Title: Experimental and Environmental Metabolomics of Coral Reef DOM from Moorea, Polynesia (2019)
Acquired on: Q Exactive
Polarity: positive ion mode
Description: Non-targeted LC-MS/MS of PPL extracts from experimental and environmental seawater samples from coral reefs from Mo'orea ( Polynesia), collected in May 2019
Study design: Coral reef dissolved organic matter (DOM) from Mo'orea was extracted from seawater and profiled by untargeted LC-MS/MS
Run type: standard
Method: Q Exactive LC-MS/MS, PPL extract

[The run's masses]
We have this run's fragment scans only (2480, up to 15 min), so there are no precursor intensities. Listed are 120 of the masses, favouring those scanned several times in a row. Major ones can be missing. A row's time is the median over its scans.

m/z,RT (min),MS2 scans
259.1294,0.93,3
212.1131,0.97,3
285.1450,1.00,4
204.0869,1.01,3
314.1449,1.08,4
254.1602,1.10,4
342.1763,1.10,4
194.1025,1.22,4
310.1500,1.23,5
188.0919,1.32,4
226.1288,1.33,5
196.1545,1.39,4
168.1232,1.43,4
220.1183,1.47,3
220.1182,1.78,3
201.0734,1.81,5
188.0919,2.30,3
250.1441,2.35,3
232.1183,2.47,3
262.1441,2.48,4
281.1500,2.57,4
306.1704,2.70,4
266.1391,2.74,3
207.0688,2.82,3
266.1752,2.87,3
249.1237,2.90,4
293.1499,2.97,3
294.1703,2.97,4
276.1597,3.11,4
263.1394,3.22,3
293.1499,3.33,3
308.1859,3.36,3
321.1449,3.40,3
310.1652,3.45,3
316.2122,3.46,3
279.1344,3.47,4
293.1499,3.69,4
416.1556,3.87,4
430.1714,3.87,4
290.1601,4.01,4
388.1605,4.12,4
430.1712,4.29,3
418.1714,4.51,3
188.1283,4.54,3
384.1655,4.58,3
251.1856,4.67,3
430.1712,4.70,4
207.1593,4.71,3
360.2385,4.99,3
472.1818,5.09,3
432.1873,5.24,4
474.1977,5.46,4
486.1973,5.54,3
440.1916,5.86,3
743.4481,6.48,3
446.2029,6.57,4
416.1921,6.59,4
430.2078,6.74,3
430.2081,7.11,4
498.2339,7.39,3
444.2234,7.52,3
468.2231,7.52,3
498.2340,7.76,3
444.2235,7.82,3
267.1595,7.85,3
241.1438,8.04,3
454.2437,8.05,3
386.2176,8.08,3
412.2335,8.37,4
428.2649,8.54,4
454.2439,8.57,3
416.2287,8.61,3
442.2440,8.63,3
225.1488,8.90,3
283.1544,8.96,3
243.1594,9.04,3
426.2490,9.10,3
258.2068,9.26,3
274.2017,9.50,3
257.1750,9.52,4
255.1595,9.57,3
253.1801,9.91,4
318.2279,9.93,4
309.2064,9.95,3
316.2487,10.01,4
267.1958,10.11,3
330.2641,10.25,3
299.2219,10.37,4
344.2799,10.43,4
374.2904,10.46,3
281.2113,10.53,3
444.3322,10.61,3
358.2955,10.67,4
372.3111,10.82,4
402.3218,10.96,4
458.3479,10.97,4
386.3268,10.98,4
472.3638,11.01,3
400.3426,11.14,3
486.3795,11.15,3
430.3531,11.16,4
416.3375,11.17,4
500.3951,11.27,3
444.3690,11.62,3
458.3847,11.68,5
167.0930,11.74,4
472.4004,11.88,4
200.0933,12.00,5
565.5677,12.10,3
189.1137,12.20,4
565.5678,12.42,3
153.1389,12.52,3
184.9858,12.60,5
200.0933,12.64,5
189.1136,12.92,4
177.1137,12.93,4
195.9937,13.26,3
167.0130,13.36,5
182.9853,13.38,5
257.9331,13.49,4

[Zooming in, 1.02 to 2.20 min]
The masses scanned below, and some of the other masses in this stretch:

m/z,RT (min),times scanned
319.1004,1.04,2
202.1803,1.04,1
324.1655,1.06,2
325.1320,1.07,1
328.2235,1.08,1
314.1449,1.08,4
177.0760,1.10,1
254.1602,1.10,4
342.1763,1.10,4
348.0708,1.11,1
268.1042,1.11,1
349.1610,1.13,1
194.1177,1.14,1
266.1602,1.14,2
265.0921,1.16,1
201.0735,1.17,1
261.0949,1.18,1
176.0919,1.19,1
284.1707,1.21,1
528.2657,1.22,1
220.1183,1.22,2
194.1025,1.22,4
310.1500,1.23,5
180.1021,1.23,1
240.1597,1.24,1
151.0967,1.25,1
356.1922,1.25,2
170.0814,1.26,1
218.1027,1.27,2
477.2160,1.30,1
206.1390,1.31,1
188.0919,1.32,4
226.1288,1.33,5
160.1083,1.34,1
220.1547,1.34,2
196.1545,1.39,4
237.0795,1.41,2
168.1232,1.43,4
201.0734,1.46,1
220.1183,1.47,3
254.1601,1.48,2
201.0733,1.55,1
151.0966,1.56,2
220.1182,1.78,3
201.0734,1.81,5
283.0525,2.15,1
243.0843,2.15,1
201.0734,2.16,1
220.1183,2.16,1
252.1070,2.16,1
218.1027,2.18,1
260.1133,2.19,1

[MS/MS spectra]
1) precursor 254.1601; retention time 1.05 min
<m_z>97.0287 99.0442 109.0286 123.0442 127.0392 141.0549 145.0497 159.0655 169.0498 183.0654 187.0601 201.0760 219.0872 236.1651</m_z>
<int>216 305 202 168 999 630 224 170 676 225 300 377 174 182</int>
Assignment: C10H24NO6+; most likely C10H20O6 as [M+NH4]+. No structure assigned. A better scan would help confirm this. Confidence 0.86.
Peak formulas, by exact mass: 97.0287 = C5H5O2+ | 99.0442 = C5H7O2+ | 109.0286 = C6H5O2+ | 123.0442 = C7H7O2+ | 127.0392 = C6H7O3+ | 141.0549 = C7H9O3+ | 159.0655 = C7H11O4+

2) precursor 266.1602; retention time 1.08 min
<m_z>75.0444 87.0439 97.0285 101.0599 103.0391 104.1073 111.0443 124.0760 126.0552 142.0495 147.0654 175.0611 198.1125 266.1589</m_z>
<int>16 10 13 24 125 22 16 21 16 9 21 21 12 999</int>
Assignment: Tentative composition C11H24NO6+. Confidence 0.82.
Peak formulas, by exact mass: 75.0444 = C3H7O2+ loss of C8H17NO4 | 87.0439 = C4H7O2+ loss of C7H17NO4 | 97.0285 = C5H5O2+ | 101.0599 = C5H9O2+ loss of C6H15NO4 | 103.0391 = C4H7O3+ loss of C7H17NO3 | 104.1073 = C5H14NO+ loss of C6H10O5 | 111.0443 = C6H7O2+ | 124.0760 = C7H10NO+ | 126.0552 = C6H8NO2+ | 142.0495 = C6H8NO3+ | 147.0654 = C6H11O4+ loss of C5H13NO2 | 198.1125 = C10H16NO3+ | 266.1589 = C11H24NO6+ precursor

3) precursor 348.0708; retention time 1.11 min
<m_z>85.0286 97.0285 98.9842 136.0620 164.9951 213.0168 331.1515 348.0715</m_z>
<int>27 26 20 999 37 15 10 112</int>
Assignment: [M+H]+ of C10H14N5O7P, probably adenosine 5'-monophosphate, Nc1ncnc2c1ncn2C1OC(COP(=O)(O)O)C(O)C1O. Confidence 0.79. Likely class: Purine nucleotides.
Candidates for C10H14N5O7P [M+H]+, with the chance of each: adenosine 5'-monophosphate, Nc1ncnc2c1ncn2C1OC(COP(=O)(O)O)C(O)C1O (79%) | 2'-Adenylic acid, Nc1ncnc2c1ncn2C1OC(CO)C(O)C1OP(=O)(O)O (5%) | 3'-AMP, Nc1ncnc2c1ncn2C1OC(CO)C(OP(=O)(O)O)C1O (4%) | 7-(5-O-phosphono-ribofuranosyl)-7H-purin-2-amine, N=c1nc2ncn(C3OC(COP(=O)(O)O)C(O)C3O)c2c[nH]1 (3%) | other (9%)
Peak formulas, by exact mass: 136.0620 = C5H6N5+ protonated adenine | 348.0715 = C10H15N5O7P+ precursor

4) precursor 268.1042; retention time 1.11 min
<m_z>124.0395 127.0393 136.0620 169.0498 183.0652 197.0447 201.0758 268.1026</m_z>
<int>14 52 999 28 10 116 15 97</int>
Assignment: [M+H]+ of C10H13N5O4, probably Adenosine, Nc1ncnc2c1ncn2C1OC(CO)C(O)C1O. Confidence 0.80.
Candidates for C10H13N5O4 [M+H]+, with the chance of each: Adenosine, Nc1ncnc2c1ncn2C1OC(CO)C(O)C1O (80%) | other (20%)
Peak formulas, by exact mass: 127.0393 = C6H7O3+ loss of C4H7N5O | 136.0620 = C5H6N5+ protonated adenine | 268.1026 = C10H14N5O4+ precursor

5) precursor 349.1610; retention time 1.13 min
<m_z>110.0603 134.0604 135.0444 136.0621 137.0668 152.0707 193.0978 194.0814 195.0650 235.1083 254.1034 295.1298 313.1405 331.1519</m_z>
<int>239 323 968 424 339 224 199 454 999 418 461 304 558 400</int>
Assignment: C14H25N2O8+; most likely C14H24N2O8 as [M+H]+. No structure assigned. Confidence 0.90.
Peak formulas, by exact mass: 110.0603 = C6H8NO+ | 134.0604 = C8H8NO+ | 135.0444 = C8H7O2+ | 152.0707 = C8H10NO2+ loss of C6H15NO6 | 235.1083 = C12H15N2O3+ | 254.1034 = C12H16NO5+ | 295.1298 = C14H19N2O5+ loss of 3 H2O | 313.1405 = C14H21N2O6+ loss of 2 H2O

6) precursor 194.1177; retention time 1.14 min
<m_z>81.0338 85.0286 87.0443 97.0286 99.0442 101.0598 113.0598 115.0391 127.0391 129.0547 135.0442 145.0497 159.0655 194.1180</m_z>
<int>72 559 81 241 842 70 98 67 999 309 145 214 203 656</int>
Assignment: Losses from the precursor: C3H9N to 135.0442. Fragments with one fitting formula: 113.0598 C6H9O2+, 101.0598 C5H9O2+, 99.0442 C5H7O2+, 97.0286 C5H5O2+, 87.0443 C4H7O2+, 85.0286 C4H5O2+, 81.0338 C5H5O+. No confident formula. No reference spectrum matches.

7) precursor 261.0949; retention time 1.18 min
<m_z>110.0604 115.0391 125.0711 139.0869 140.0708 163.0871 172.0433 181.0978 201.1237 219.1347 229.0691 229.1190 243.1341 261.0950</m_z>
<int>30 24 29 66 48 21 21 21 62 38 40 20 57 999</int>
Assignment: Tentative composition C9H18NaO7+.

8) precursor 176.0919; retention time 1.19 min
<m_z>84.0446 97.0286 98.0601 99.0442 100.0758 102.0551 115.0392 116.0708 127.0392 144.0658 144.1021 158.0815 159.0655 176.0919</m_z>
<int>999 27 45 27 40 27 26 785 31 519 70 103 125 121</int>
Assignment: [M+H]+ of C7H13NO4; best candidate, uncertain: dimethyl 2-aminopentanedioate, COC(=O)CCC(N)C(=O)OC. Confidence 0.70. Likely class: Carboxylic acids and derivatives.
Candidates for C7H13NO4 [M+H]+, with the chance of each: dimethyl 2-aminopentanedioate, COC(=O)CCC(N)C(=O)OC (70%) | other (30%)
Peak formulas, by exact mass: 84.0446 = C4H6NO+ loss of C3H8O3 | 98.0601 = C5H8NO+ loss of C2H6O3 | 116.0708 = C5H10NO2+ loss of C2H4O2 | 144.0658 = C6H10NO3+ loss of CH4O | 158.0815 = C7H12NO3+ loss of H2O | 159.0655 = C7H11O4+ loss of NH3 | 176.0919 = C7H14NO4+ precursor

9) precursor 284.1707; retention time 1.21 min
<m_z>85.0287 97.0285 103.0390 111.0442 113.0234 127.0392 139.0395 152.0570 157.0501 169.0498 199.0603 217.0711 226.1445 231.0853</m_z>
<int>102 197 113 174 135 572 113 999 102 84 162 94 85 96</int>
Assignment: Tentative composition C11H26NO7+. Another ion of the same compound would help confirm this. Confidence 0.80.
Peak formulas, by exact mass: 85.0287 = C4H5O2+ | 97.0285 = C5H5O2+ | 103.0390 = C4H7O3+ | 111.0442 = C6H7O2+ | 113.0234 = C5H5O3+ | 127.0392 = C6H7O3+ | 139.0395 = C7H7O3+

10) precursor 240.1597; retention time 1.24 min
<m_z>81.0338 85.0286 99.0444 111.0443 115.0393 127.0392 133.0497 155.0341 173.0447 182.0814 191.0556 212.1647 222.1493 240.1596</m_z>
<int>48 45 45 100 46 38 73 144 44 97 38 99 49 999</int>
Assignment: Losses from the precursor: H2O to 222.1493, CO to 212.1647. Fragments with one fitting formula: 127.0392 C6H7O3+, 115.0393 C5H7O3+, 111.0443 C6H7O2+, 99.0444 C5H7O2+, 85.0286 C4H5O2+, 81.0338 C5H5O+. No confident formula. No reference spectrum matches.

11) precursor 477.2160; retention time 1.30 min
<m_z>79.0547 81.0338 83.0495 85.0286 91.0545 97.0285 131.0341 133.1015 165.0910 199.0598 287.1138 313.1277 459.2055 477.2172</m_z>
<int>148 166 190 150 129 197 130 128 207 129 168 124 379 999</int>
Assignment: Losses from the precursor: H2O to 459.2055. Fragments with one fitting formula: 133.1015 C10H13+, 131.0341 C5H7O4+, 97.0285 C5H5O2+, 91.0545 C7H7+, 85.0286 C4H5O2+, 83.0495 C5H7O+, 81.0338 C5H5O+, 79.0547 C6H7+. Often a marker: 91.0545 (benzyl or tropylium); isomers are possible. Ranked ion formulas (unconfirmed): C22H37O9S+, score 0.26. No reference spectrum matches.

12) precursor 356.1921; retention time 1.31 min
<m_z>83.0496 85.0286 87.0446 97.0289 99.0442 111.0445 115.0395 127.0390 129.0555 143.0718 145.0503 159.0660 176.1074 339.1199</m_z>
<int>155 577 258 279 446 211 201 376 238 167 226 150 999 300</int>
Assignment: Composition C14H30NO9+; not identified further. A better scan would help confirm this. Confidence 0.95.
Peak formulas, by exact mass: 83.0496 = C5H7O+ | 85.0286 = C4H5O2+ | 87.0446 = C4H7O2+ | 97.0289 = C5H5O2+ | 99.0442 = C5H7O2+ | 111.0445 = C6H7O2+ | 115.0395 = C5H7O3+ | 127.0390 = C6H7O3+ | 129.0555 = C6H9O3+ | 145.0503 = C6H9O4+ | 159.0660 = C7H11O4+ | 176.1074 = C11H14NO+

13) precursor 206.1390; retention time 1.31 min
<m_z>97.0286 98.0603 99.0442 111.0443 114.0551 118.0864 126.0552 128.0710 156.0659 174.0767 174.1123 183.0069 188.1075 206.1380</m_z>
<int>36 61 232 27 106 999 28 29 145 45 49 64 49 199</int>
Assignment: C9H20NO4+; most likely C9H19NO4 as [M+H]+. No structure assigned. Confidence 0.75.
Peak formulas, by exact mass: 98.0603 = C5H8NO+ | 99.0442 = C5H7O2+ | 118.0864 = C5H12NO2+ loss of C4H8O2 | 174.1123 = C8H16NO3+ loss of CH4O | 206.1380 = C9H20NO4+ precursor

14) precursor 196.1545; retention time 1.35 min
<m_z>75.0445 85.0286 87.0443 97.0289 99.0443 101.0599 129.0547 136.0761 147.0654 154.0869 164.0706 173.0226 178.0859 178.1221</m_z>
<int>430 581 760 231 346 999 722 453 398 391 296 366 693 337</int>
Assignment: C8H22NO4+; most likely C8H18O4 as [M+NH4]+. No structure assigned.

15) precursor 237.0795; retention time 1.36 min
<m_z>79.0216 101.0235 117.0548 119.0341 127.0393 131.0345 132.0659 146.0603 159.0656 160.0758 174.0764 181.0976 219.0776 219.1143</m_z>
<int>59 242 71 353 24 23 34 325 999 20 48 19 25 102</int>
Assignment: Fragments with one fitting formula: 159.0656 C7H11O4+, 119.0341 C4H7O4+, 117.0548 C5H9O3+, 101.0235 C4H5O3+. No confident formula. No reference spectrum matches.

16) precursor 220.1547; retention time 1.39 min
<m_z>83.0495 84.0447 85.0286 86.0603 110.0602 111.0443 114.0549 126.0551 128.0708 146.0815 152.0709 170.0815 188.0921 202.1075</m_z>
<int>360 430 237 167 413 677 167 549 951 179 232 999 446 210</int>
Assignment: C10H22NO4+; most likely C10H21NO4 as [M+H]+. No structure assigned.

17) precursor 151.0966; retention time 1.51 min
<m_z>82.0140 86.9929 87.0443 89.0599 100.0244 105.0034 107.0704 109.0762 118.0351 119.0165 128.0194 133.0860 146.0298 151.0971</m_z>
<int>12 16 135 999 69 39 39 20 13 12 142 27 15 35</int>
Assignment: [M+H]+ of C6H14O4, probably Triethylene glycol, OCCOCCOCCO. Confidence 0.80. Likely class: Organooxygen compounds.
Candidates for C6H14O4 [M+H]+, with the chance of each: Triethylene glycol, OCCOCCOCCO (80%) | other (20%)
Peak formulas, by exact mass: 87.0443 = C4H7O2+ | 89.0599 = C4H9O2+ (piece *CCOCCO) | 151.0971 = C6H15O4+ precursor

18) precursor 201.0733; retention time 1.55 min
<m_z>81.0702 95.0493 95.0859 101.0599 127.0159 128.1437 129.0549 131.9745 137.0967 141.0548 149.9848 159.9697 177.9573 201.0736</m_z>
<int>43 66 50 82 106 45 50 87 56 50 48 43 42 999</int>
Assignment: Fragments with one fitting formula: 129.0549 C6H9O3+, 101.0599 C5H9O2+. No confident formula. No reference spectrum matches.

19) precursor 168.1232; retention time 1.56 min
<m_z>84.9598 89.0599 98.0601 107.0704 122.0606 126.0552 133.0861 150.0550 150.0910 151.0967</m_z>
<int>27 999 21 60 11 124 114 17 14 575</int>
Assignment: [M+NH4]+ of C6H14O4, probably Triethylene glycol, OCCOCCOCCO. Confidence 0.81. Likely class: Organooxygen compounds.
Candidates for C6H14O4 [M+NH4]+, with the chance of each: Triethylene glycol, OCCOCCOCCO (81%) | other (19%)
Peak formulas, by exact mass: 89.0599 = C4H9O2+ (piece *CCOCCO) | 107.0704 = C4H11O3+ (piece *OCCOCCO) | 133.0861 = C6H13O3+ loss of H2O + NH3 | 151.0967 = C6H15O4+ loss of NH3

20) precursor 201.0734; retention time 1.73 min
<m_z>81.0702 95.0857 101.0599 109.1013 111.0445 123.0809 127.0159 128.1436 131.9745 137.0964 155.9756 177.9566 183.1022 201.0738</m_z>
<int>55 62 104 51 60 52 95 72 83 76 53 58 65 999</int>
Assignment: Tentative composition C7H14NaO5+. A better scan would help confirm this.

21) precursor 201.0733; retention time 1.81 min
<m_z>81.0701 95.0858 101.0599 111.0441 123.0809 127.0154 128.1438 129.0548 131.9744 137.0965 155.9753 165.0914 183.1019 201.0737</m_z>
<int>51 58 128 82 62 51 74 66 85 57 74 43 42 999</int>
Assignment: Tentative composition C7H14NaO5+. A better scan would help confirm this.

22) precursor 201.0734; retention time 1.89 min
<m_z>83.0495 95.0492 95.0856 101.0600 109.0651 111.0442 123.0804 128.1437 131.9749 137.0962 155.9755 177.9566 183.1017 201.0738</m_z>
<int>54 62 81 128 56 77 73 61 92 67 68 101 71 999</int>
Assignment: Tentative composition C7H14NaO5+. A better scan would help confirm this.

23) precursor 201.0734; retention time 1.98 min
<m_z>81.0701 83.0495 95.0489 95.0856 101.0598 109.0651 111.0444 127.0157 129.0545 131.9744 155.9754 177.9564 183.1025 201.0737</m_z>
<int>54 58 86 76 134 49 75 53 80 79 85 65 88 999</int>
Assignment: Tentative composition C7H14NaO5+. A better scan would help confirm this.

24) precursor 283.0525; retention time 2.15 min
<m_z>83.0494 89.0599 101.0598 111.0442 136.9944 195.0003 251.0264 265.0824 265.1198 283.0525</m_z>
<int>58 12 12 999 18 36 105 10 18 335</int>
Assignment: Losses from the precursor: CH4O to 251.0264. Ranked ion formulas (unconfirmed): C17H12ClO2+, score 0.87. Under C17H12ClO2+: peaks explained: 251.0264 C16H8ClO+, 111.0442 C6H7O2+, 83.0494 C5H7O+. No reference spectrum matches.

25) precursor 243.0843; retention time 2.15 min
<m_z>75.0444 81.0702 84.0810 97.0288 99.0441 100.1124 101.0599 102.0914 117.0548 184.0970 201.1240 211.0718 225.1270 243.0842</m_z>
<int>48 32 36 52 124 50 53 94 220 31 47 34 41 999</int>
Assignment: Fragments with one fitting formula: 117.0548 C5H9O3+, 101.0599 C5H9O2+, 99.0441 C5H7O2+, 84.0810 C5H10N+, 81.0702 C6H9+, 75.0444 C3H7O2+. Often a marker: 84.0810 (lysine or pipecolate immonium); isomers are possible. No confident formula. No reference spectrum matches.

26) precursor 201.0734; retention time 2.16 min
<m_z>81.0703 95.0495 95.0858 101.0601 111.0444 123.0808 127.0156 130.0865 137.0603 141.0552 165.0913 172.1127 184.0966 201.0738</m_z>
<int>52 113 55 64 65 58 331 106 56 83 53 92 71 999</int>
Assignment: Fragments with one fitting formula: 101.0601 C5H9O2+. No confident formula. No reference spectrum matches.

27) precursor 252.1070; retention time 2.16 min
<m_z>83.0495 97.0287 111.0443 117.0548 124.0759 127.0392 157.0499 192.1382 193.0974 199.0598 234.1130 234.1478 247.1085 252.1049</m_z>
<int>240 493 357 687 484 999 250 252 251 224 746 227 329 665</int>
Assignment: Fragments with one fitting formula: 124.0759 C7H10NO+, 117.0548 C5H9O3+, 111.0443 C6H7O2+, 97.0287 C5H5O2+, 83.0495 C5H7O+. No confident formula. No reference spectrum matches.

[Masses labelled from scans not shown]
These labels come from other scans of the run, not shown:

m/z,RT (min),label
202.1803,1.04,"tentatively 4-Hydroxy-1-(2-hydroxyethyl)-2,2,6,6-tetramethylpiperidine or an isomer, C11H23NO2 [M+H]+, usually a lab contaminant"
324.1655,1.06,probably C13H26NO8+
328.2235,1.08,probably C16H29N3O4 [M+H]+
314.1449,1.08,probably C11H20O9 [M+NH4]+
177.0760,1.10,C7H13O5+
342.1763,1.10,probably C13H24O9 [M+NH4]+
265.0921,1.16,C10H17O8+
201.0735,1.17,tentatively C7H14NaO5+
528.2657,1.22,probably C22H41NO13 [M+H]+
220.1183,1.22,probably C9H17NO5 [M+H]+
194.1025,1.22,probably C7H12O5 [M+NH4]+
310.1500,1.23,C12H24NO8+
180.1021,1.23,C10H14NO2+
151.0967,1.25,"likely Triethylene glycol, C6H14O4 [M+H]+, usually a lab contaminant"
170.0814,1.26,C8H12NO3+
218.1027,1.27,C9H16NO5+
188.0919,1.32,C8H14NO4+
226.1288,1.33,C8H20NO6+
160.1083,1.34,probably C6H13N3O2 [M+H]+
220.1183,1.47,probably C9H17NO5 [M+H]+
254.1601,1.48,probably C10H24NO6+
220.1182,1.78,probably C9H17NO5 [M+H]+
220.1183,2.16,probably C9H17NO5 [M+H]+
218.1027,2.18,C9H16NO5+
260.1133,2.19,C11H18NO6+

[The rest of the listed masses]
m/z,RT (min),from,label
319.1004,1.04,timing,probably [M+Na]+ of the molecule that gives 314.1449 (C11H20O9)
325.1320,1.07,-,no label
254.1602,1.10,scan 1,probably C10H20O6 [M+NH4]+
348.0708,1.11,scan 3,"likely adenosine 5'-monophosphate, C10H14N5O7P [M+H]+"
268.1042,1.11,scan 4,"likely Adenosine, C10H13N5O4 [M+H]+"
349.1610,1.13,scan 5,probably C14H24N2O8 [M+H]+
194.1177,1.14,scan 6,no label
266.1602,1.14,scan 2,tentatively C11H24NO6+
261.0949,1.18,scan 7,tentatively C9H18NaO7+
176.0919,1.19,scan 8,"tentatively dimethyl 2-aminopentanedioate, C7H13NO4 [M+H]+"
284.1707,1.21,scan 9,tentatively C11H26NO7+
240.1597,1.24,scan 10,no label
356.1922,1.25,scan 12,probably C14H30NO9+
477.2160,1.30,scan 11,no label
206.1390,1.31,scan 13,probably C9H19NO4 [M+H]+
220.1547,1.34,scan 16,probably C10H21NO4 [M+H]+
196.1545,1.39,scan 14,probably C8H18O4 [M+NH4]+
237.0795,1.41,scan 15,no label
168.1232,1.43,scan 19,"likely Triethylene glycol, C6H14O4 [M+NH4]+, usually a lab contaminant"
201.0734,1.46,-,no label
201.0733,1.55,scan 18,no label
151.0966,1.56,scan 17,"likely Triethylene glycol, C6H14O4 [M+H]+, usually a lab contaminant"
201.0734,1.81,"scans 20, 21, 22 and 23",tentatively C7H14NaO5+
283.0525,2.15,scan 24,no label
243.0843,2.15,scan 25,no label
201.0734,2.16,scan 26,no label
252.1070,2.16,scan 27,no label

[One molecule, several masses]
- At 1.08 min, 2 masses probably come from one molecule, C11H20O9: 314.1449 [M+NH4]+ and 319.1004 [M+Na]+.